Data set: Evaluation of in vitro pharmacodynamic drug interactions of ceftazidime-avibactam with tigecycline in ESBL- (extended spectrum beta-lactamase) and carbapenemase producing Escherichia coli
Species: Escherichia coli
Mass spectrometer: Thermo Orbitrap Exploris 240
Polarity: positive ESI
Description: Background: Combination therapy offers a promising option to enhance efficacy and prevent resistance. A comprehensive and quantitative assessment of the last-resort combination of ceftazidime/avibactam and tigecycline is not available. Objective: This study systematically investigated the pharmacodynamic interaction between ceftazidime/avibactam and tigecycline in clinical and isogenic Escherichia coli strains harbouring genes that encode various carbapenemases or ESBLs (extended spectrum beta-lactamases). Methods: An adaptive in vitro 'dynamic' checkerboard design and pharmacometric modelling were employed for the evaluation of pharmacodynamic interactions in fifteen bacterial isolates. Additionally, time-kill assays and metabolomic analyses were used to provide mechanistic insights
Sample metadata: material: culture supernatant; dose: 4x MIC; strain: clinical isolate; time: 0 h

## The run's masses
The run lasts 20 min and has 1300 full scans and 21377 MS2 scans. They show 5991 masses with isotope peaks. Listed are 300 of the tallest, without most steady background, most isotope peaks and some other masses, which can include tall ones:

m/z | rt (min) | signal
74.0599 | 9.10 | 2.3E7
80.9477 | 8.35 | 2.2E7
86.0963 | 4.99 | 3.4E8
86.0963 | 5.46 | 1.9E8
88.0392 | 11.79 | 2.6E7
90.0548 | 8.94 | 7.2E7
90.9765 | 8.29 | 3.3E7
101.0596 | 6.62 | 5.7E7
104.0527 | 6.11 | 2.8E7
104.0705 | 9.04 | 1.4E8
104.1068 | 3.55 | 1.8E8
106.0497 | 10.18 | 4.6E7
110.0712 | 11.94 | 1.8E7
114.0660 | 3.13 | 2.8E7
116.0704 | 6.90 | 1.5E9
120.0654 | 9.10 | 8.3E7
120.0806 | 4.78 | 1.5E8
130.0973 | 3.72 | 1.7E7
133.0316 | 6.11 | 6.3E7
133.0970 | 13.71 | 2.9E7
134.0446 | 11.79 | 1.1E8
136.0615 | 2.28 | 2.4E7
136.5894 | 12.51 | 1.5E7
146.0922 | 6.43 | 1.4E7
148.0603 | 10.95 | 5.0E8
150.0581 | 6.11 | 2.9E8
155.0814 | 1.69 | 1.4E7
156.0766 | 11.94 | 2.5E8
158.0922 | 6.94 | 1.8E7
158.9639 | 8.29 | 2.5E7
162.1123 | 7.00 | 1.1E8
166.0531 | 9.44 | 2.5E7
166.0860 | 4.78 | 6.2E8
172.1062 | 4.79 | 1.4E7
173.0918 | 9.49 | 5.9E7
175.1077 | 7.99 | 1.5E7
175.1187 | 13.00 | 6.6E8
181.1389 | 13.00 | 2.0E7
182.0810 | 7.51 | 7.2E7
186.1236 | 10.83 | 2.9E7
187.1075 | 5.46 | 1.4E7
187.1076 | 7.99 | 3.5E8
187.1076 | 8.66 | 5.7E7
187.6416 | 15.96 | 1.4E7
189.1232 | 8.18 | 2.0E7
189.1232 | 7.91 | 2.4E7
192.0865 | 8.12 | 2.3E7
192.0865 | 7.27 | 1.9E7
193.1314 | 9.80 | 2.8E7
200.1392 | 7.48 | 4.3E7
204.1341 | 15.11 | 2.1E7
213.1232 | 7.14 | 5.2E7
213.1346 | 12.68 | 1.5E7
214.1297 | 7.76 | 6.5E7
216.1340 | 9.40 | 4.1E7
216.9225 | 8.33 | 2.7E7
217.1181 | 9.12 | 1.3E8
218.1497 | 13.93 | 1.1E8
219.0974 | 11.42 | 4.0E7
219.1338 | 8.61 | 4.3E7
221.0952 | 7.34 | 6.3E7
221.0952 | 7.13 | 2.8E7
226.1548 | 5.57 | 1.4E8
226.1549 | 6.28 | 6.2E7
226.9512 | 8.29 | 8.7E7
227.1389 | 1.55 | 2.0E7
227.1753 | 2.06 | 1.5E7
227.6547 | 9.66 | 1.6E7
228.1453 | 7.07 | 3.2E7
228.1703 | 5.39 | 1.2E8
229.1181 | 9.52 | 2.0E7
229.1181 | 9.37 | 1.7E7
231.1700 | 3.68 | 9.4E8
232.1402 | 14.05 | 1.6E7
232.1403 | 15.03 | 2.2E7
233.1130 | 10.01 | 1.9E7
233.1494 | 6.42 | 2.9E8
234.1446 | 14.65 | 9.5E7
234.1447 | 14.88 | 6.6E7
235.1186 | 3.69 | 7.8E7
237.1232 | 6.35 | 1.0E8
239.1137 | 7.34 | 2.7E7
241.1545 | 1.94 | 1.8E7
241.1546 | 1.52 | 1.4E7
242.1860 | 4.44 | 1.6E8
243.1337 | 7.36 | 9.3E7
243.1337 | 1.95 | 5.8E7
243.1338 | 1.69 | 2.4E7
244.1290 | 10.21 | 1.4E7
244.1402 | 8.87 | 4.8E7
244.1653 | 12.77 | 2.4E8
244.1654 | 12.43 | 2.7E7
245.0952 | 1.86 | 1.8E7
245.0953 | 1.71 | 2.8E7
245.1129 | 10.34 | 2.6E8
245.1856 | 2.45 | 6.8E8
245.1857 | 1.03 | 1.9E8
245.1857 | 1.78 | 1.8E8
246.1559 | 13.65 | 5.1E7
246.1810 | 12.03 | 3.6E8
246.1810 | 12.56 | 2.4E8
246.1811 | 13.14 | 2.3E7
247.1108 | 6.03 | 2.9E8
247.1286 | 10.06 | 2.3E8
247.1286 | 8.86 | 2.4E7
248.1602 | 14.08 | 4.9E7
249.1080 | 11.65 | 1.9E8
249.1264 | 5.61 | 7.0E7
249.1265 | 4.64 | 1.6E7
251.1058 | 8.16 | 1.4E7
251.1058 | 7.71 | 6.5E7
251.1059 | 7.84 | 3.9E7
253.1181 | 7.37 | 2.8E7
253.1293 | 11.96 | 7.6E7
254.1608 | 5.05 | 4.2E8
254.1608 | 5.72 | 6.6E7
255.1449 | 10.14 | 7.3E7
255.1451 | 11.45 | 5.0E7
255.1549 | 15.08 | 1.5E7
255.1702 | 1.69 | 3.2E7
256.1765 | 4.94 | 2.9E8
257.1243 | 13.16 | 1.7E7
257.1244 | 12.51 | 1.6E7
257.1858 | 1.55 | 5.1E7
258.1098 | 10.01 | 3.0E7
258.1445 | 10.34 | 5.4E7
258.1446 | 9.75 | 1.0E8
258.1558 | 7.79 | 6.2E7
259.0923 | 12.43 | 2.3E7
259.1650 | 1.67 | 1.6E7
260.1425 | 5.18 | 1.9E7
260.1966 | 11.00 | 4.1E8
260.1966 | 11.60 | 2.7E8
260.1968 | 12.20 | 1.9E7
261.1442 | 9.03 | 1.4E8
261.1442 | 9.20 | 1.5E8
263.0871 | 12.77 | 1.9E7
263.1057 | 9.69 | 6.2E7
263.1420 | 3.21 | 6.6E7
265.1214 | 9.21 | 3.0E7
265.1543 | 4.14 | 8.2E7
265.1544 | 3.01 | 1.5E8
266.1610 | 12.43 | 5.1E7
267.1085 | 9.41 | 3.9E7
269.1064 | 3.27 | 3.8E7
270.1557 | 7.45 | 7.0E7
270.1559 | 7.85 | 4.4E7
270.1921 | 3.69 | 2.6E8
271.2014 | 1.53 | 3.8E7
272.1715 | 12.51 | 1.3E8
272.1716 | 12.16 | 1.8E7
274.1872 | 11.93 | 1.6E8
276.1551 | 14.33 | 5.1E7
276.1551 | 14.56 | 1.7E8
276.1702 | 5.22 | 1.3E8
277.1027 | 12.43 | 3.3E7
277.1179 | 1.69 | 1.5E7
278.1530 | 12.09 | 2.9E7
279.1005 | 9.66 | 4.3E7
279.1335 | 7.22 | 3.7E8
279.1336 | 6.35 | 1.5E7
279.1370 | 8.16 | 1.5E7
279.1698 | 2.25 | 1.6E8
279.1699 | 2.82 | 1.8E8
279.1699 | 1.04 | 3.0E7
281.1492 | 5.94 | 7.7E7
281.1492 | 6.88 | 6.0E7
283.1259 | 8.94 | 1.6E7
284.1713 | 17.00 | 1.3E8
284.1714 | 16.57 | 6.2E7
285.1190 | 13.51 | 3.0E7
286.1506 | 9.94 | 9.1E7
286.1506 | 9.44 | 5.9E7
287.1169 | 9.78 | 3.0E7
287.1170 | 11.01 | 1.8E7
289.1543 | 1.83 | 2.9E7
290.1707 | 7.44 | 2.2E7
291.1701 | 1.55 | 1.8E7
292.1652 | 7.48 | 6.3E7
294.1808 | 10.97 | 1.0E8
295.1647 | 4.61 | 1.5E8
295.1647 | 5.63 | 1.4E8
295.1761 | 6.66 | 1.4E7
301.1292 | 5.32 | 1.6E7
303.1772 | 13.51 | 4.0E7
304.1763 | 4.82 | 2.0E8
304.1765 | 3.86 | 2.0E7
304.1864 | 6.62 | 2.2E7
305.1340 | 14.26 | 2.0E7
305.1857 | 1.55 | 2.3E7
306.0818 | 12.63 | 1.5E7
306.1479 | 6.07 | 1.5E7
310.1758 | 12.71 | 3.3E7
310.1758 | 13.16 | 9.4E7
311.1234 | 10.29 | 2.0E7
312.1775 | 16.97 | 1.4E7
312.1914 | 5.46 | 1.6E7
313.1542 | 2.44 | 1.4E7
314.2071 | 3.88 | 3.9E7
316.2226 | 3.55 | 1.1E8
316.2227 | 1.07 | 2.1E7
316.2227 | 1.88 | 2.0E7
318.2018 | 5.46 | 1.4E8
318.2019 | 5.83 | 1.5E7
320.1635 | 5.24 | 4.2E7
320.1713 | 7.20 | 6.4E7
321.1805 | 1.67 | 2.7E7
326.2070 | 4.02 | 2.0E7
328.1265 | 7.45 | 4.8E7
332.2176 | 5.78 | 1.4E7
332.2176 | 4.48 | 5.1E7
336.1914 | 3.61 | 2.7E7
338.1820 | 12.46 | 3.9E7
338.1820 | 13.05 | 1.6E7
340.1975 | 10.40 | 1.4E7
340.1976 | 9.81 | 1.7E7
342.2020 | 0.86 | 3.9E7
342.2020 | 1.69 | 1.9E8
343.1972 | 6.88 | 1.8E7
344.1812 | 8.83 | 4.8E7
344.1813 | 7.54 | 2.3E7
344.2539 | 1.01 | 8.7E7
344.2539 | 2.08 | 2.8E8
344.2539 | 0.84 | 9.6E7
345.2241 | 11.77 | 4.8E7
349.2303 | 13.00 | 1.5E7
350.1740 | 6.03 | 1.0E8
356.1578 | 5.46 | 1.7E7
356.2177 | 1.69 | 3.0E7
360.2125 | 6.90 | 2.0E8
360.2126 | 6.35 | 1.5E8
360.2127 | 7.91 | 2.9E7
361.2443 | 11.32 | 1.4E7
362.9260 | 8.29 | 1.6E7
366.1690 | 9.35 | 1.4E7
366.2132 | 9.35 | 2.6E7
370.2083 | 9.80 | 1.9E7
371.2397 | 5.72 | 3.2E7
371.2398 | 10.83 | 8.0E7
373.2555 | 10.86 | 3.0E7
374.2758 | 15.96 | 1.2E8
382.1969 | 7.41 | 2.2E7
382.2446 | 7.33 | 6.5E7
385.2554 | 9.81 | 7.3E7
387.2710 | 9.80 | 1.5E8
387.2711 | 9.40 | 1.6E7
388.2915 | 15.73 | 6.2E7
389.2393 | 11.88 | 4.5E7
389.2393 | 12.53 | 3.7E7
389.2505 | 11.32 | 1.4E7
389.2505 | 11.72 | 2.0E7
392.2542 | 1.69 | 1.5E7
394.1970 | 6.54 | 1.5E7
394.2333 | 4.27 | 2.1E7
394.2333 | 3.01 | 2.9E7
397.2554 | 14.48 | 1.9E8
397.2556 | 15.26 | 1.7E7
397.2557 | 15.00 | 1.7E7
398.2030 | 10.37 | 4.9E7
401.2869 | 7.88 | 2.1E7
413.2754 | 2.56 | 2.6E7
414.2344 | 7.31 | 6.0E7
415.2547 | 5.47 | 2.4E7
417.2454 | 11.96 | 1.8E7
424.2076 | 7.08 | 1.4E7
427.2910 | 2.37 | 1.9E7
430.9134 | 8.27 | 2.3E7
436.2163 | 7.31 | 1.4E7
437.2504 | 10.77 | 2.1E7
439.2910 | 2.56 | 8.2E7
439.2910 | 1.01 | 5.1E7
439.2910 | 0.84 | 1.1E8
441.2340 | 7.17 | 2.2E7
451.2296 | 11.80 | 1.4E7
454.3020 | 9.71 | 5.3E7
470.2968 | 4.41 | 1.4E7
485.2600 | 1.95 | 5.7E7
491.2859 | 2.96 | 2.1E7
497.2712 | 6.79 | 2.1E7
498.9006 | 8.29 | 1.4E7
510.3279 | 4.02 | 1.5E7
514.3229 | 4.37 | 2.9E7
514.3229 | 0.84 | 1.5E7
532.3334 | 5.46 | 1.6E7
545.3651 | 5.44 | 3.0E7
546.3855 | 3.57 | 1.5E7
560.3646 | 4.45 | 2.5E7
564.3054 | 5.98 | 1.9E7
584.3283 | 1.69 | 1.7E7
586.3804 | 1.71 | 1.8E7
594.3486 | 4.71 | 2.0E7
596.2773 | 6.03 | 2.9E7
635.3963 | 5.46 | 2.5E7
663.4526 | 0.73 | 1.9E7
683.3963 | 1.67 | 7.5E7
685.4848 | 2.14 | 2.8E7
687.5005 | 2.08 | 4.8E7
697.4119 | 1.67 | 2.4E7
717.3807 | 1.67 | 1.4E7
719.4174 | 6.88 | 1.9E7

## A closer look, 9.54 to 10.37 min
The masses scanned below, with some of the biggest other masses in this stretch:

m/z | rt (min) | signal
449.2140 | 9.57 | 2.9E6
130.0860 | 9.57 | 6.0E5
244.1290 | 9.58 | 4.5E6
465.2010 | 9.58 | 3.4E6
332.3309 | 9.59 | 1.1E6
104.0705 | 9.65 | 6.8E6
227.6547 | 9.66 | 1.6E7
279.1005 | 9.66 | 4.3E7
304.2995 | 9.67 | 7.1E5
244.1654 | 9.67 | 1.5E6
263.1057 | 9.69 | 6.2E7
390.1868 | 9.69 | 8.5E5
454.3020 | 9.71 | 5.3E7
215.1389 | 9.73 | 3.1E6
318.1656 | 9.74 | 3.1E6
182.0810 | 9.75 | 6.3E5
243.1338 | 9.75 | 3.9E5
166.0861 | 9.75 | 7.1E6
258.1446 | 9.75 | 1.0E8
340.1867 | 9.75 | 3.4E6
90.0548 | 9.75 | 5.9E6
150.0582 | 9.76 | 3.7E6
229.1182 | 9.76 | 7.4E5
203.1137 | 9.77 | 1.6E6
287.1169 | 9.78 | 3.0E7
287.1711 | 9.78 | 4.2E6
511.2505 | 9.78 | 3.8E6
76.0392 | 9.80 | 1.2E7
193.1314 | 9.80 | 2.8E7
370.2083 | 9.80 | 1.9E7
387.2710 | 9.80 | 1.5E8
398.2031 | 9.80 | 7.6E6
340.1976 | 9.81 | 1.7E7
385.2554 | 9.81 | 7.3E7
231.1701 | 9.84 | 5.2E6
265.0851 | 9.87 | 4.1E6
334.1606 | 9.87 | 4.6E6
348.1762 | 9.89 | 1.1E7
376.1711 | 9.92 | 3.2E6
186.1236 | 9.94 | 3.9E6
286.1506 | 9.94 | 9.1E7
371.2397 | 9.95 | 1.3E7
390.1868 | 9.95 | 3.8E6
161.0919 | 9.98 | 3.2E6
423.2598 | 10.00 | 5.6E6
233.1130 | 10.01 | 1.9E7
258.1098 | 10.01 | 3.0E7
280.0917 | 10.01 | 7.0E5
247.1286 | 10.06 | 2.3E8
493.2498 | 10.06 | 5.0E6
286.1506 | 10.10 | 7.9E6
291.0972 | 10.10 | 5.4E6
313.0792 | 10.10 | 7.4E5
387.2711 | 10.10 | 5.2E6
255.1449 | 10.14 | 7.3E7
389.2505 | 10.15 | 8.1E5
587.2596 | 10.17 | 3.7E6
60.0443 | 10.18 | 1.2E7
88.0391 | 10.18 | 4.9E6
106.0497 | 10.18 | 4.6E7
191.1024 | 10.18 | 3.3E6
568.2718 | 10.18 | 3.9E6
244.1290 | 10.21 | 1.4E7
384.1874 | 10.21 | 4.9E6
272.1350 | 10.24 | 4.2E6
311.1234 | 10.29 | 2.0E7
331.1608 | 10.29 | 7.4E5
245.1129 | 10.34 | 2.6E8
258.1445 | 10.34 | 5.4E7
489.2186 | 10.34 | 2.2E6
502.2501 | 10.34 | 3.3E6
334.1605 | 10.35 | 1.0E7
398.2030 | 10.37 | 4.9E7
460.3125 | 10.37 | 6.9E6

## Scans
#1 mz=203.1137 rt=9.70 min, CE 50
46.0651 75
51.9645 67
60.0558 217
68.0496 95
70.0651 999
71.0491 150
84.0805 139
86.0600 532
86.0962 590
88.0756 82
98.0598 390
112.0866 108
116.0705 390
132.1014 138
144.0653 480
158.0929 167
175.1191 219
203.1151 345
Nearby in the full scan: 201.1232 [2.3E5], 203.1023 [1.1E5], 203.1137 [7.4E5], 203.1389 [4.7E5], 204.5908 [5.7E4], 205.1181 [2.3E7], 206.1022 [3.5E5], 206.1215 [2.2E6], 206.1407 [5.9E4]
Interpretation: Composition C7H15N4O3+; not identified further. Likely class: Carboxylic acids and derivatives.
Peak assignments: 203.1151: precursor | 175.1191: C6H15N4O2+ (CO lost) | 158.0929: C6H12N3O2+ (CH3NO lost) | 144.0653: C6H10NO3+ (CH5N3 lost) | 132.1014: C6H14NO2+ (CHN3O lost) | 116.0705: C5H10NO2+ (C2H5N3O lost) | 112.0866: C5H10N3+ (C2H5NO3 lost) | 98.0598: C5H8NO+ | 88.0756: C4H10NO+ | 86.0962: C5H12N+ | 86.0600: C4H8NO+ | 84.0805: C5H10N+ | 71.0491: C4H7O+ | 70.0651: C4H8N+ | 68.0496: C4H6N+ | 46.0651: C2H8N+

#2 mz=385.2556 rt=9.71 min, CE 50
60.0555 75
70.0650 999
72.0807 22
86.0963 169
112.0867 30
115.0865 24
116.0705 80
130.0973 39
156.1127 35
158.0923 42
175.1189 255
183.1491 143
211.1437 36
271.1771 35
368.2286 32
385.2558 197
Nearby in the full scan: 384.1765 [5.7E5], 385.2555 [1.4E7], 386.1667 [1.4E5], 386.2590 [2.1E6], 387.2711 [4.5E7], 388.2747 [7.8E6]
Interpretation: Likely formula C17H32N6O4 ([M+H]+, ion C17H33N6O4+).
Possible structures for C17H32N6O4 [M+H]+ (probability): prolylisoleucylarginine, CCC(C)C(NC(=O)C1CCCN1)C(=O)NC(CCCN=C(N)N)C(=O)O, p=34% | Pro-Leu-Arg, CC(C)CC(NC(=O)C1CCCN1)C(=O)NC(CCCN=C(N)N)C(=O)O, p=5% | something else, p=61%
Peak assignments: 385.2558: precursor | 183.1491: C10H19N2O+ | 175.1189: C6H15N4O2+ | 158.0923: C6H12N3O2+ | 116.0705: C5H10NO2+ | 86.0963: C5H12N+ | 70.0650: C4H8N+

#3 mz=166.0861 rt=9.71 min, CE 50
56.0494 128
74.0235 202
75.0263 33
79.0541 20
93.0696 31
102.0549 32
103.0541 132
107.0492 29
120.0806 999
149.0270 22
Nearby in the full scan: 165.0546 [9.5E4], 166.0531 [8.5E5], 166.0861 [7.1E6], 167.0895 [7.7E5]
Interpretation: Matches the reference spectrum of Phenylalanine. Formula C9H11NO2, ion [M+H]+, structure NC(Cc1ccccc1)C(=O)O.
Peak assignments: 120.0806: C8H10N+ (CH2O2 lost) | 107.0492: C7H7O+ (C2H5NO lost) | 103.0541: C8H7+ (CH5NO2 lost) | 93.0696: C7H9+ (C2H3NO2 lost) | 79.0541: C6H7+ (C3H5NO2 lost)

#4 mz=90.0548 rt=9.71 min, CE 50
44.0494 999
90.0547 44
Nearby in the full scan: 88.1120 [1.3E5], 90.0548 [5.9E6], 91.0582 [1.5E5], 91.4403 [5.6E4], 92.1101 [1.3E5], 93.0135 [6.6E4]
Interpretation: Composition C3H8NO2+; not identified further. May be an in-source fragment.
Peak assignments: 90.0547: precursor | 44.0494: C2H6N+ (CH2O2 lost)

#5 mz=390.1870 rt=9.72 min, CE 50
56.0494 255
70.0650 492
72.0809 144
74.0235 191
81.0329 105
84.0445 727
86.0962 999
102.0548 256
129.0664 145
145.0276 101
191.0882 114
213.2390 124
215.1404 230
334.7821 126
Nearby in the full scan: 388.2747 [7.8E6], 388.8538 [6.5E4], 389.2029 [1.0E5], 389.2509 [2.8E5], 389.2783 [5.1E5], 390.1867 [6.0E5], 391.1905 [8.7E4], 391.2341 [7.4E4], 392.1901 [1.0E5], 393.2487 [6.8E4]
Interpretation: Likely formula C16H27N3O8 ([M+H]+, ion C16H28N3O8+).
Possible structures for C16H27N3O8 [M+H]+ (probability): Leu-Glu-Glu, CC(C)CC(N)C(=O)NC(CCC(=O)O)C(=O)NC(CCC(=O)O)C(=O)O, p=12% | Ile-Glu-Glu, CCC(C)C(N)C(=O)NC(CCC(=O)O)C(=O)NC(CCC(=O)O)C(=O)O, p=10% | something else, p=78%
Peak assignments: 145.0276: C9H5O2+ | 129.0664: C5H9N2O2+ | 102.0548: C4H8NO2+ | 86.0962: C5H12N+ | 84.0445: C4H6NO+ | 81.0329: C5H5O+ | 74.0235: C2H4NO2+ | 72.0809: C4H10N+ | 70.0650: C4H8N+ | 56.0494: C3H6N+

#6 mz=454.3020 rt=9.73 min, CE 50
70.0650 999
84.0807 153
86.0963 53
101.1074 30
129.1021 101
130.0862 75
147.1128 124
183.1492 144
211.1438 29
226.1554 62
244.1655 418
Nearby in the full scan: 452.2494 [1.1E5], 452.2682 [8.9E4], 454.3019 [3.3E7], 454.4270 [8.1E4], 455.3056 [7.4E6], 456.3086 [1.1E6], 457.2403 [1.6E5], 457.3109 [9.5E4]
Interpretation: Composition C22H40N5O5+; not identified further. Likely class: Polypeptides.
Peak assignments: 244.1655: C11H22N3O3+ | 226.1554: C11H20N3O2+ | 183.1492: C10H19N2O+ | 147.1128: C6H15N2O2+ | 130.0862: C6H12NO2+ | 129.1021: C6H13N2O+ | 86.0963: C5H12N+ | 84.0807: C5H10N+ | 70.0650: C4H8N+

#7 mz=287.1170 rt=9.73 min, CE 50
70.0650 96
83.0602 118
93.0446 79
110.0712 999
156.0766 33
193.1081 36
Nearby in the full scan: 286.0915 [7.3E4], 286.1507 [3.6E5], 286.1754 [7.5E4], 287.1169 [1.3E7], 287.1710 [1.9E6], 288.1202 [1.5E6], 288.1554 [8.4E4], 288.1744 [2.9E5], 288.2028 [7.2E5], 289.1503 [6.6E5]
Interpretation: Likely formula C11H18N4O3S ([M+H]+, ion C11H19N4O3S+).
Peak assignments: 110.0712: C5H8N3+ | 93.0446: C5H5N2+ | 83.0602: C4H7N2+ | 70.0650: C4H8N+

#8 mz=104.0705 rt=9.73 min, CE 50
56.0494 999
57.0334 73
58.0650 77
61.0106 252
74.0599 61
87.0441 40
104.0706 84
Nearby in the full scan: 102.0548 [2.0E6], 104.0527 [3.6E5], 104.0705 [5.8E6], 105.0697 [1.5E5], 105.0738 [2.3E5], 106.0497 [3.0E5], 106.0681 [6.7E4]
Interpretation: Composition C4H10NO2+; not identified further.
Peak assignments: 104.0706: precursor | 74.0599: C3H8NO+ (CH2O lost) | 58.0650: C3H8N+ (CH2O2 lost) | 57.0334: C3H5O+ (CH5NO lost) | 56.0494: C3H6N+ (CH4O2 lost)

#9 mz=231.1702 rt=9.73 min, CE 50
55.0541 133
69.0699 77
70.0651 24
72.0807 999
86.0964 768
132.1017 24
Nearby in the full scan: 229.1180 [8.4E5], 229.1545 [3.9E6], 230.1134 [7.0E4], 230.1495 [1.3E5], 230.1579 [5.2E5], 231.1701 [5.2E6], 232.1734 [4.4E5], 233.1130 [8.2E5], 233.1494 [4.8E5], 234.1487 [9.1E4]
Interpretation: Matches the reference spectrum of ValylIsoleucine. Formula C11H22N2O3, ion [M+H]+, structure CCC(C)C(NC(=O)C(N)C(C)C)C(=O)O. Isomers are not excluded.
Peak assignments: 132.1017: C6H14NO2+ (C5H9NO lost) | 86.0964: C5H12N+ | 72.0807: C4H10N+ | 70.0651: C4H8N+ | 55.0541: C4H7+

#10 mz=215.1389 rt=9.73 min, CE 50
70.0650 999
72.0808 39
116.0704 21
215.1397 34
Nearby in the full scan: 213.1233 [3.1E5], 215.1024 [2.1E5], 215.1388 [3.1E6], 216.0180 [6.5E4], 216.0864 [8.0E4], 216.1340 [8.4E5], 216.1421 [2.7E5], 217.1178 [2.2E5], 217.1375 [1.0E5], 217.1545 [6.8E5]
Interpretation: Composition C10H19N2O3+; not identified further.
Peak assignments: 215.1397: precursor | 70.0650: C4H8N+

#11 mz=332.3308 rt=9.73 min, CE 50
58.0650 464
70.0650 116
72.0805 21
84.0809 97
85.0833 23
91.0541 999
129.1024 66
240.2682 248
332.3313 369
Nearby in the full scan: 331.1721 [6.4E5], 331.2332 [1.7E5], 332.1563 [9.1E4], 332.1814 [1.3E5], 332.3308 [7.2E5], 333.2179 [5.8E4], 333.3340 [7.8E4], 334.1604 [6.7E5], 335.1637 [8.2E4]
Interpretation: Composition C23H42N+; not identified further.
Peak assignments: 332.3313: precursor | 240.2682: C16H34N+ (C7H8 lost) | 91.0541: C7H7+ | 84.0809: C5H10N+ | 70.0650: C4H8N+ | 58.0650: C3H8N+

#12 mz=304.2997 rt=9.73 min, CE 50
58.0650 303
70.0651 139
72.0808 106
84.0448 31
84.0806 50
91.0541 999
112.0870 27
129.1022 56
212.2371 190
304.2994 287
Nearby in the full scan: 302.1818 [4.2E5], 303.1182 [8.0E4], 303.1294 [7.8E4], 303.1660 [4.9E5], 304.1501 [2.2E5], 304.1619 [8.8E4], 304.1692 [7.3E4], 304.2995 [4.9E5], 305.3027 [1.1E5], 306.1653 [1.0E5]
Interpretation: Composition C21H38N+; not identified further. Likely class: Benzene and substituted derivatives.
Peak assignments: 304.2994: precursor | 212.2371: C14H30N+ (C7H8 lost) | 91.0541: C7H7+ | 84.0806: C5H10N+ | 72.0808: C4H10N+ | 70.0651: C4H8N+ | 58.0650: C3H8N+

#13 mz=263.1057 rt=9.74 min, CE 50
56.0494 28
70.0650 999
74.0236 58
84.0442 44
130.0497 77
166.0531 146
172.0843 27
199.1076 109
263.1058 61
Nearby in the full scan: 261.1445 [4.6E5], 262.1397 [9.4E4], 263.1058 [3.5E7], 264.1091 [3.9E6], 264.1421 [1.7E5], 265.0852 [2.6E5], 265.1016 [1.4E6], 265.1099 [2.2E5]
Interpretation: Composition C10H19N2O4S+; not identified further.
Peak assignments: 263.1058: precursor | 199.1076: C9H15N2O3+ (CH4OS lost) | 166.0531: C5H12NO3S+ (C5H7NO lost) | 130.0497: C5H8NO3+ | 84.0442: C4H6NO+ | 74.0236: C2H4NO2+ | 70.0650: C4H8N+

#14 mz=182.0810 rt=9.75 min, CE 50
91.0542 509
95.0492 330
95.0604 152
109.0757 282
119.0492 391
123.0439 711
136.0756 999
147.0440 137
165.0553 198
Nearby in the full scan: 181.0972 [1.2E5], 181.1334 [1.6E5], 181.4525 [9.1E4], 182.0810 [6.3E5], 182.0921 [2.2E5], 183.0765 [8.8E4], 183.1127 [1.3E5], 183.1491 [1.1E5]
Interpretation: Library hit: Tyrosine; C9H11NO3; [M+H]+; NC(Cc1ccc(O)cc1)C(=O)O. No standard was run, so an isomer is possible.
Peak assignments: 165.0553: C9H9O3+ (NH3 lost) | 147.0440: C9H7O2+ (H2O + NH3 lost) | 136.0756: C8H10NO+ (CH2O2 lost) | 123.0439: C7H7O2+ (C2H5NO lost) | 119.0492: C8H7O+ (CH5NO2 lost) | 95.0492: C6H7O+ (C3H5NO2 lost) | 91.0542: C7H7+ (C2H5NO3 lost)

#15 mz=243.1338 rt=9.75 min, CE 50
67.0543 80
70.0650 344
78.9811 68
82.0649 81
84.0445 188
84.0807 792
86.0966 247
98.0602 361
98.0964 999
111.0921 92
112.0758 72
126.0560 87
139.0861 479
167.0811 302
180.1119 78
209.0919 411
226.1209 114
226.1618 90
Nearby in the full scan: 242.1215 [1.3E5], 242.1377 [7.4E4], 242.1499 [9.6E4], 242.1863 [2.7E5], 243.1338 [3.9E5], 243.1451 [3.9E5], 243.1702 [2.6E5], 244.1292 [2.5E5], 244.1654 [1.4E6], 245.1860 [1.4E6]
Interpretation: Composition C11H19N2O4+; not identified further.
Peak assignments: 209.0919: C10H13N2O3+ | 167.0811: C8H11N2O2+ (C3H8O2 lost) | 139.0861: C7H11N2O+ | 112.0758: C6H10NO+ | 111.0921: C6H11N2+ | 98.0964: C6H12N+ | 98.0602: C5H8NO+ | 86.0966: C5H12N+ | 84.0807: C5H10N+ | 84.0445: C4H6NO+ | 82.0649: C5H8N+ | 70.0650: C4H8N+ | 67.0543: C5H7+

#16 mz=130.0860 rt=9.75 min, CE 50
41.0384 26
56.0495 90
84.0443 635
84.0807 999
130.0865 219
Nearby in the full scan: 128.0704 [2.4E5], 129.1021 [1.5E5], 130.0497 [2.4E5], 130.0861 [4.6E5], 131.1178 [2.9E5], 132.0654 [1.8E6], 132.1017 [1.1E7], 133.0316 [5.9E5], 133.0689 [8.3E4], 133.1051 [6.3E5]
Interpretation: Composition C6H12NO2+; not identified further. May be an in-source fragment.
Peak assignments: 130.0865: precursor | 84.0807: C5H10N+ (CH2O2 lost) | 84.0443: C4H6NO+ (C2H6O lost) | 56.0495: C3H6N+ (C3H6O2 lost)

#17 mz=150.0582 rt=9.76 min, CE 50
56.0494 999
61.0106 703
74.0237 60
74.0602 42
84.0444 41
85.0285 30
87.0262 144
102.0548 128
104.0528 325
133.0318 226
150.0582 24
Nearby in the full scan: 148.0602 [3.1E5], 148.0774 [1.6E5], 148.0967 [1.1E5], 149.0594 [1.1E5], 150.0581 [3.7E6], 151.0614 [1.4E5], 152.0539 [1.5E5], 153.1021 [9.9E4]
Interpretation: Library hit: Methionine; C5H11NO2S; [M+H]+; CSCCC(N)C(=O)O. Regioisomers cannot be ruled out by MS2.
Peak assignments: 150.0582: precursor | 133.0318: C5H9O2S+ (NH3 lost) | 104.0528: C4H10NS+ (CH2O2 lost) | 102.0548: C4H8NO2+ (CH4S lost) | 87.0262: C4H7S+ (CH5NO2 lost) | 85.0285: C4H5O2+ | 84.0444: C4H6NO+ | 74.0602: C3H8NO+ (C2H4OS lost) | 74.0237: C2H4NO2+ (C3H8S lost) | 61.0106: C2H5S+ (C3H7NO2 lost) | 56.0494: C3H6N+ (C2H6O2S lost)

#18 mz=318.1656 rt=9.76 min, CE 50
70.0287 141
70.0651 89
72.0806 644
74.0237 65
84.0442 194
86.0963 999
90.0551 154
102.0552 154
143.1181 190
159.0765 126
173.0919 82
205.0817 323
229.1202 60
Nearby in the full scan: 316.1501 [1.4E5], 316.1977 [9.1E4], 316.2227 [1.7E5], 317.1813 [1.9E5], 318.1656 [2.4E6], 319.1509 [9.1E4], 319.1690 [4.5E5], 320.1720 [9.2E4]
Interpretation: Likely formula C13H23N3O6 ([M+H]+, ion C13H24N3O6+).
Possible structures for C13H23N3O6 [M+H]+ (probability): Leu-Asp-Ala, CC(C)CC(N)C(=O)NC(CC(=O)O)C(=O)NC(C)C(=O)O, p=15% | Ile-Asp-Ala, CCC(C)C(N)C(=O)NC(CC(=O)O)C(=O)NC(C)C(=O)O, p=8% | something else, p=77%
Peak assignments: 205.0817: C7H13N2O5+ | 173.0919: C7H13N2O3+ | 159.0765: C6H11N2O3+ | 143.1181: C7H15N2O+ | 102.0552: C4H8NO2+ | 90.0551: C3H8NO2+ | 86.0963: C5H12N+ | 84.0442: C4H6NO+ | 74.0237: C2H4NO2+ | 72.0806: C4H10N+ | 70.0651: C4H8N+ | 70.0287: C3H4NO+

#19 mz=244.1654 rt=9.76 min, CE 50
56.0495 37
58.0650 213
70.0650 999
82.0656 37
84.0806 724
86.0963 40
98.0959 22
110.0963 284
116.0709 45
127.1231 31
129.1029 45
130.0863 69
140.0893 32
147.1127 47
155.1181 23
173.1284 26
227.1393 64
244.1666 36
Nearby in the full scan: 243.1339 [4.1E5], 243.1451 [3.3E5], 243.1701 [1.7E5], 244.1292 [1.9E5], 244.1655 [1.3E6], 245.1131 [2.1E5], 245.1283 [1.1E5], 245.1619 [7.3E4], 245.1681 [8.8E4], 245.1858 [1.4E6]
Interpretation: Composition C11H22N3O3+; not identified further. Likely class: Carboxylic acids and derivatives. May be an in-source fragment.
Peak assignments: 244.1666: precursor | 227.1393: C11H19N2O3+ (NH3 lost) | 147.1127: C6H15N2O2+ (C5H7NO lost) | 130.0863: C6H12NO2+ | 129.1029: C6H13N2O+ | 116.0709: C5H10NO2+ | 110.0963: C7H12N+ | 84.0806: C5H10N+ | 70.0650: C4H8N+ | 58.0650: C3H8N+

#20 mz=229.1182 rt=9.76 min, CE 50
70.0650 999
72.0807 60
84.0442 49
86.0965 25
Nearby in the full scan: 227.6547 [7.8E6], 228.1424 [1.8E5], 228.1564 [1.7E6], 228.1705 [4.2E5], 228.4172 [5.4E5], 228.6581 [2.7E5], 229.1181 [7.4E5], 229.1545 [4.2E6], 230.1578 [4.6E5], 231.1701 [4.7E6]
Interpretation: Likely formula C10H16N2O4 ([M+H]+, ion C10H17N2O4+).
Peak assignments: 84.0442: C4H6NO+ | 72.0807: C4H10N+ | 70.0650: C4H8N+

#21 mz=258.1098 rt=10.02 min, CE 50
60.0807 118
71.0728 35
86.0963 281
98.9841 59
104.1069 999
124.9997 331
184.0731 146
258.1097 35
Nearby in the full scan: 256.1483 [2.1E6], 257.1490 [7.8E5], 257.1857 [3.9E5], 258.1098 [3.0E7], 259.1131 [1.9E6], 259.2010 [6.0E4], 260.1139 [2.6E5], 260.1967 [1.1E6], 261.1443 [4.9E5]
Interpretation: [M+H]+ of Glycero-3-phosphocholine (C8H20NO6P); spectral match. C[N+](C)(C)CCOP(=O)([O-])OCC(O)CO.
Peak assignments: 258.1097: precursor | 184.0731: C5H15NO4P+ (C3H6O2 lost) | 124.9997: C2H6O4P+ | 104.1069: C5H14NO+ | 98.9841: H4O4P+ | 86.0963: C5H12N+ | 60.0807: C3H10N+

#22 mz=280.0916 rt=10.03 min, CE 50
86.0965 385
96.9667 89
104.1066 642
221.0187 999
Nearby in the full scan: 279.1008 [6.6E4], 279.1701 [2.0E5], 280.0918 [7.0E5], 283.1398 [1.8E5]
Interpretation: Comes out with scan 21, and together they fit one molecule, C8H20NO6P, as [M+H]+ there and [M+Na]+ here. [M+Na]+ of C8H20NO6P: Glycero-3-phosphocholine, C[N+](C)(C)CCOP(=O)([O-])OCC(O)CO. Likely class: Glycerophospholipids.
Possible structures for C8H20NO6P [M+Na]+ (probability): Glycero-3-phosphocholine, C[N+](C)(C)CCOP(=O)([O-])OCC(O)CO, p=98% | something else, p=2%
Peak assignments: 221.0187: C5H11NaO6P+ (C3H9N lost) | 104.1066: C5H14NO+ choline | 86.0965: C5H12N+

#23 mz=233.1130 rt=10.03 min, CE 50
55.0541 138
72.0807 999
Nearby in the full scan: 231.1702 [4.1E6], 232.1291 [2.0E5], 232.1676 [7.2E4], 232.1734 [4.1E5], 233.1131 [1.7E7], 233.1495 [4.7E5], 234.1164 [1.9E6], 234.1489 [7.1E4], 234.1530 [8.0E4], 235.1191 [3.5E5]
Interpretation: Likely formula C9H16N2O5 ([M+H]+, ion C9H17N2O5+).
Possible structures for C9H16N2O5 [M+H]+ (probability): H-val-asp-oh, CC(C)C(N)C(=O)NC(CC(=O)O)C(=O)O, p=46% | something else, p=54%
Peak assignments: 72.0807: C4H10N+ | 55.0541: C4H7+

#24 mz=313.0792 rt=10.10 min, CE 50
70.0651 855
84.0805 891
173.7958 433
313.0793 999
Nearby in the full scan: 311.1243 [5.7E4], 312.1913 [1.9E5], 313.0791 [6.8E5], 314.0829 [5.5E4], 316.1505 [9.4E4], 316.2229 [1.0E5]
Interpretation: Likely formula C11H18N2O6 ([M+K]+, ion C11H18KN2O6+). This ion alone may not settle the call.
Peak assignments: 313.0793: precursor | 84.0805: C5H10N+ | 70.0651: C4H8N+

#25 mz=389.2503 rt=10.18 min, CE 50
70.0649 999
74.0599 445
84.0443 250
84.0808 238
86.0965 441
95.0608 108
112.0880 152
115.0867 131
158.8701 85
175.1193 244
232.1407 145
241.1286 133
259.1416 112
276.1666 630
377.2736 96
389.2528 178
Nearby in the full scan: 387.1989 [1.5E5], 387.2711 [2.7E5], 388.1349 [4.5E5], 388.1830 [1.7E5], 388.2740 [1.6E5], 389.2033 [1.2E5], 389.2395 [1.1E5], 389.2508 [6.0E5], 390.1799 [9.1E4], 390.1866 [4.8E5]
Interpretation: Likely formula C16H32N6O5 ([M+H]+, ion C16H33N6O5+).
Peak assignments: 389.2528: precursor | 276.1666: C10H22N5O4+ | 241.1286: C10H17N4O3+ | 232.1407: C8H18N5O3+ | 175.1193: C6H15N4O2+ | 115.0867: C5H11N2O+ | 95.0608: C5H7N2+ | 86.0965: C5H12N+ | 84.0808: C5H10N+ | 84.0443: C4H6NO+ | 74.0599: C3H8NO+ | 70.0649: C4H8N+

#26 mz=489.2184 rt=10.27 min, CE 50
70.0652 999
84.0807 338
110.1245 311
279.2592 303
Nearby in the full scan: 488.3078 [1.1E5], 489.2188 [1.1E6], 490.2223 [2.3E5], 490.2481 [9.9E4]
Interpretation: Likely formula C10H16N2O5 ([2M+H]+, ion C20H33N4O10+). This ion alone may not settle the call.
Peak assignments: 84.0807: C5H10N+ | 70.0652: C4H8N+

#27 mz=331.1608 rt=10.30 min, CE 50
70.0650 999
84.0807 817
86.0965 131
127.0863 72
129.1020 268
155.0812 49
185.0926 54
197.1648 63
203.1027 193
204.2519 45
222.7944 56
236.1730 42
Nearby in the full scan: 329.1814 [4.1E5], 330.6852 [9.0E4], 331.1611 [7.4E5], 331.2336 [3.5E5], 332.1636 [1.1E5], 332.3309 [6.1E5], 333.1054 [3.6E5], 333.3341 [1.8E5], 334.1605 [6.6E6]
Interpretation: Likely formula C13H22N4O6 ([M+H]+, ion C13H23N4O6+). Likely class: Polypeptides.
Peak assignments: 203.1027: C8H15N2O4+ | 197.1648: C11H21N2O+ | 185.0926: C8H13N2O3+ | 155.0812: C7H11N2O2+ | 129.1020: C6H13N2O+ | 127.0863: C6H11N2O+ | 86.0965: C5H12N+ | 84.0807: C5H10N+ | 70.0650: C4H8N+

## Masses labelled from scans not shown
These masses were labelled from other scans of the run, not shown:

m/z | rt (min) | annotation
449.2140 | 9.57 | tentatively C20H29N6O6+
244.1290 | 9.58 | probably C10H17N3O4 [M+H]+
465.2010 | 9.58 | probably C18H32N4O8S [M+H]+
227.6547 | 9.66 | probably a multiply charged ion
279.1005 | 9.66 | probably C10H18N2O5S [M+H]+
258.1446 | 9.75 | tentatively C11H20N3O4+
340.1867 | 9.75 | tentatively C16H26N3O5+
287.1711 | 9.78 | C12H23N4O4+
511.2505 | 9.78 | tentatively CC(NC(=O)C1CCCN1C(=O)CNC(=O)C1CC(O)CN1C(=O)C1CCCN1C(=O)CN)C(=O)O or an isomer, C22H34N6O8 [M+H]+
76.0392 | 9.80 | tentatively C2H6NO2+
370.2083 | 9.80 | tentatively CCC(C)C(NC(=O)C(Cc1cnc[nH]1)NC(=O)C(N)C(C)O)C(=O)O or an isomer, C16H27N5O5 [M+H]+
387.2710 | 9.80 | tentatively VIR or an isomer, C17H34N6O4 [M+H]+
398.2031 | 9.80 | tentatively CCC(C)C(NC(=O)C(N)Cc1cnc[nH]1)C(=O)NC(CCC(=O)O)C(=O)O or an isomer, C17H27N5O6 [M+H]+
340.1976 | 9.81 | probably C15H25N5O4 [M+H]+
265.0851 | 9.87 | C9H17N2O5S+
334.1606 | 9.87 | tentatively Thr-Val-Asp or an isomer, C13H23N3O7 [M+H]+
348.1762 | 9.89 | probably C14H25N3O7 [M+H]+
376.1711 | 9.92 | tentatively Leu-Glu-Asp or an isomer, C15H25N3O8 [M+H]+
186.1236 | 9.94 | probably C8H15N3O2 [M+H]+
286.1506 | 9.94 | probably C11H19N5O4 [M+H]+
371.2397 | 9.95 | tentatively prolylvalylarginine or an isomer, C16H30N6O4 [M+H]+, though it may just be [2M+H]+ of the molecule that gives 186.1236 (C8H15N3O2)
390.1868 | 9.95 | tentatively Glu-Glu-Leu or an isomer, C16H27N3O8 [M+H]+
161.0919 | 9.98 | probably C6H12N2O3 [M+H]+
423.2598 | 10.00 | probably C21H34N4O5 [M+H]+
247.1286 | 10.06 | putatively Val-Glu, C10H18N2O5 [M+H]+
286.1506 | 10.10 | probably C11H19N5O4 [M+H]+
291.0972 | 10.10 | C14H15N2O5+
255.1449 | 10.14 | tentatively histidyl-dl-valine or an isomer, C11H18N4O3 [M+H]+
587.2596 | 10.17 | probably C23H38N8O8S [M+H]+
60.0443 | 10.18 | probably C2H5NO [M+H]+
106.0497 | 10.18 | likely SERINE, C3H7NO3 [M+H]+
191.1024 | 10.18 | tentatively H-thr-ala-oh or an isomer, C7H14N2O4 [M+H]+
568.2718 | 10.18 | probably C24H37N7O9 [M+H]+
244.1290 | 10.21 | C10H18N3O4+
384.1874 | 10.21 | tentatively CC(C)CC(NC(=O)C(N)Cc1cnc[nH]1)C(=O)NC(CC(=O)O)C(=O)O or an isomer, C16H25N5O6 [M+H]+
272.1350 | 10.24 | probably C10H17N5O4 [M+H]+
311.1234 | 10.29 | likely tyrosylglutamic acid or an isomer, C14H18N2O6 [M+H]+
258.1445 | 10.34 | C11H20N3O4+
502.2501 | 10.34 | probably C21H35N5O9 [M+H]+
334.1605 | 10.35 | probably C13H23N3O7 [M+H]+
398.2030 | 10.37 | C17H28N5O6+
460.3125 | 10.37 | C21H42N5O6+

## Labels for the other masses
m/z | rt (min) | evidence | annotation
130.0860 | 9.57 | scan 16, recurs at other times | C6H12NO2+ (perhaps background, or a peak's tail)
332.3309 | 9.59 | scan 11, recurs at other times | C23H42N+ (perhaps background, or a peak's tail)
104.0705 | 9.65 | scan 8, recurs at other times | C4H10NO2+ (perhaps background, or a peak's tail)
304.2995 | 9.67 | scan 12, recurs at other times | C21H38N+ (perhaps background, or a peak's tail)
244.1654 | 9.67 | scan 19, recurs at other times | C11H22N3O3+ (perhaps background, or a peak's tail)
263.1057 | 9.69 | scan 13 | C10H19N2O4S+
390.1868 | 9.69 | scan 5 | probably C16H27N3O8 [M+H]+
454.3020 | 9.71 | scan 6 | C22H40N5O5+
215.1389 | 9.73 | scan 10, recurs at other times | C10H19N2O3+ (perhaps background, or a peak's tail)
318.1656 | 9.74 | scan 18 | probably C13H23N3O6 [M+H]+
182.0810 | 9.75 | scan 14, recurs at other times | putatively Tyrosine, C9H11NO3 [M+H]+ (perhaps background, or a peak's tail)
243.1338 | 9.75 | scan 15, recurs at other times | C11H19N2O4+ (perhaps background, or a peak's tail)
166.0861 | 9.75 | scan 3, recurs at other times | putatively Phenylalanine, C9H11NO2 [M+H]+ (perhaps background, or a peak's tail)
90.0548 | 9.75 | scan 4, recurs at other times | C3H8NO2+ (perhaps background, or a peak's tail)
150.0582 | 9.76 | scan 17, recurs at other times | putatively Methionine, C5H11NO2S [M+H]+ (perhaps background, or a peak's tail)
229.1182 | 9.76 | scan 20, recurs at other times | probably C10H16N2O4 [M+H]+ (perhaps background, or a peak's tail)
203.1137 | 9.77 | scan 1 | C7H15N4O3+
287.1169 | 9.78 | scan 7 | probably C11H18N4O3S [M+H]+
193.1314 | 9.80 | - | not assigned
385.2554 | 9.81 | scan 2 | probably C17H32N6O4 [M+H]+
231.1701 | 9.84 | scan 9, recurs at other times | putatively ValylIsoleucine or an isomer, C11H22N2O3 [M+H]+ (perhaps background, or a peak's tail)
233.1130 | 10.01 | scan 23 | probably C9H16N2O5 [M+H]+
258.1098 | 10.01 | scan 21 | putatively Glycero-3-phosphocholine, C8H20NO6P [M+H]+
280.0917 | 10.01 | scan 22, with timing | probably [M+Na]+ of the molecule that gives 258.1098 (putatively Glycero-3-phosphocholine)
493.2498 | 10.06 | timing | probably [2M+H]+ of the molecule that gives 247.1286 (putatively Val-Glu)
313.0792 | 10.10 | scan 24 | probably C11H18N2O6 [M+K]+
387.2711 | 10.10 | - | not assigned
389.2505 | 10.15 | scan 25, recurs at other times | probably C16H32N6O5 [M+H]+ (perhaps background, or a peak's tail)
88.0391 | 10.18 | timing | probably [M+H-H2O]+ of the molecule that gives 106.0497 (likely SERINE)
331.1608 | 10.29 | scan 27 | probably C13H22N4O6 [M+H]+
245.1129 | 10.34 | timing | probably [M+H]+ of the molecule that gives 489.2186 (C10H16N2O5)
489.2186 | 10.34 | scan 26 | probably C10H16N2O5 [2M+H]+

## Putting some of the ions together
- At 10.01 min, 2 masses probably come from one molecule, putatively Glycero-3-phosphocholine (C8H20NO6P): 258.1098 [M+H]+ and 280.0917 [M+Na]+.
- At 10.06 min, 2 masses probably come from one molecule, putatively Val-Glu (C10H18N2O5): 247.1286 [M+H]+ and 493.2498 [2M+H]+.
- At 10.18 min, 2 masses probably come from one molecule, likely SERINE (C3H7NO3): 106.0497 [M+H]+ and 88.0391 [M+H-H2O]+.
- At 10.34 min, 2 masses probably come from one molecule, C10H16N2O5: 489.2186 [2M+H]+ and 245.1129 [M+H]+.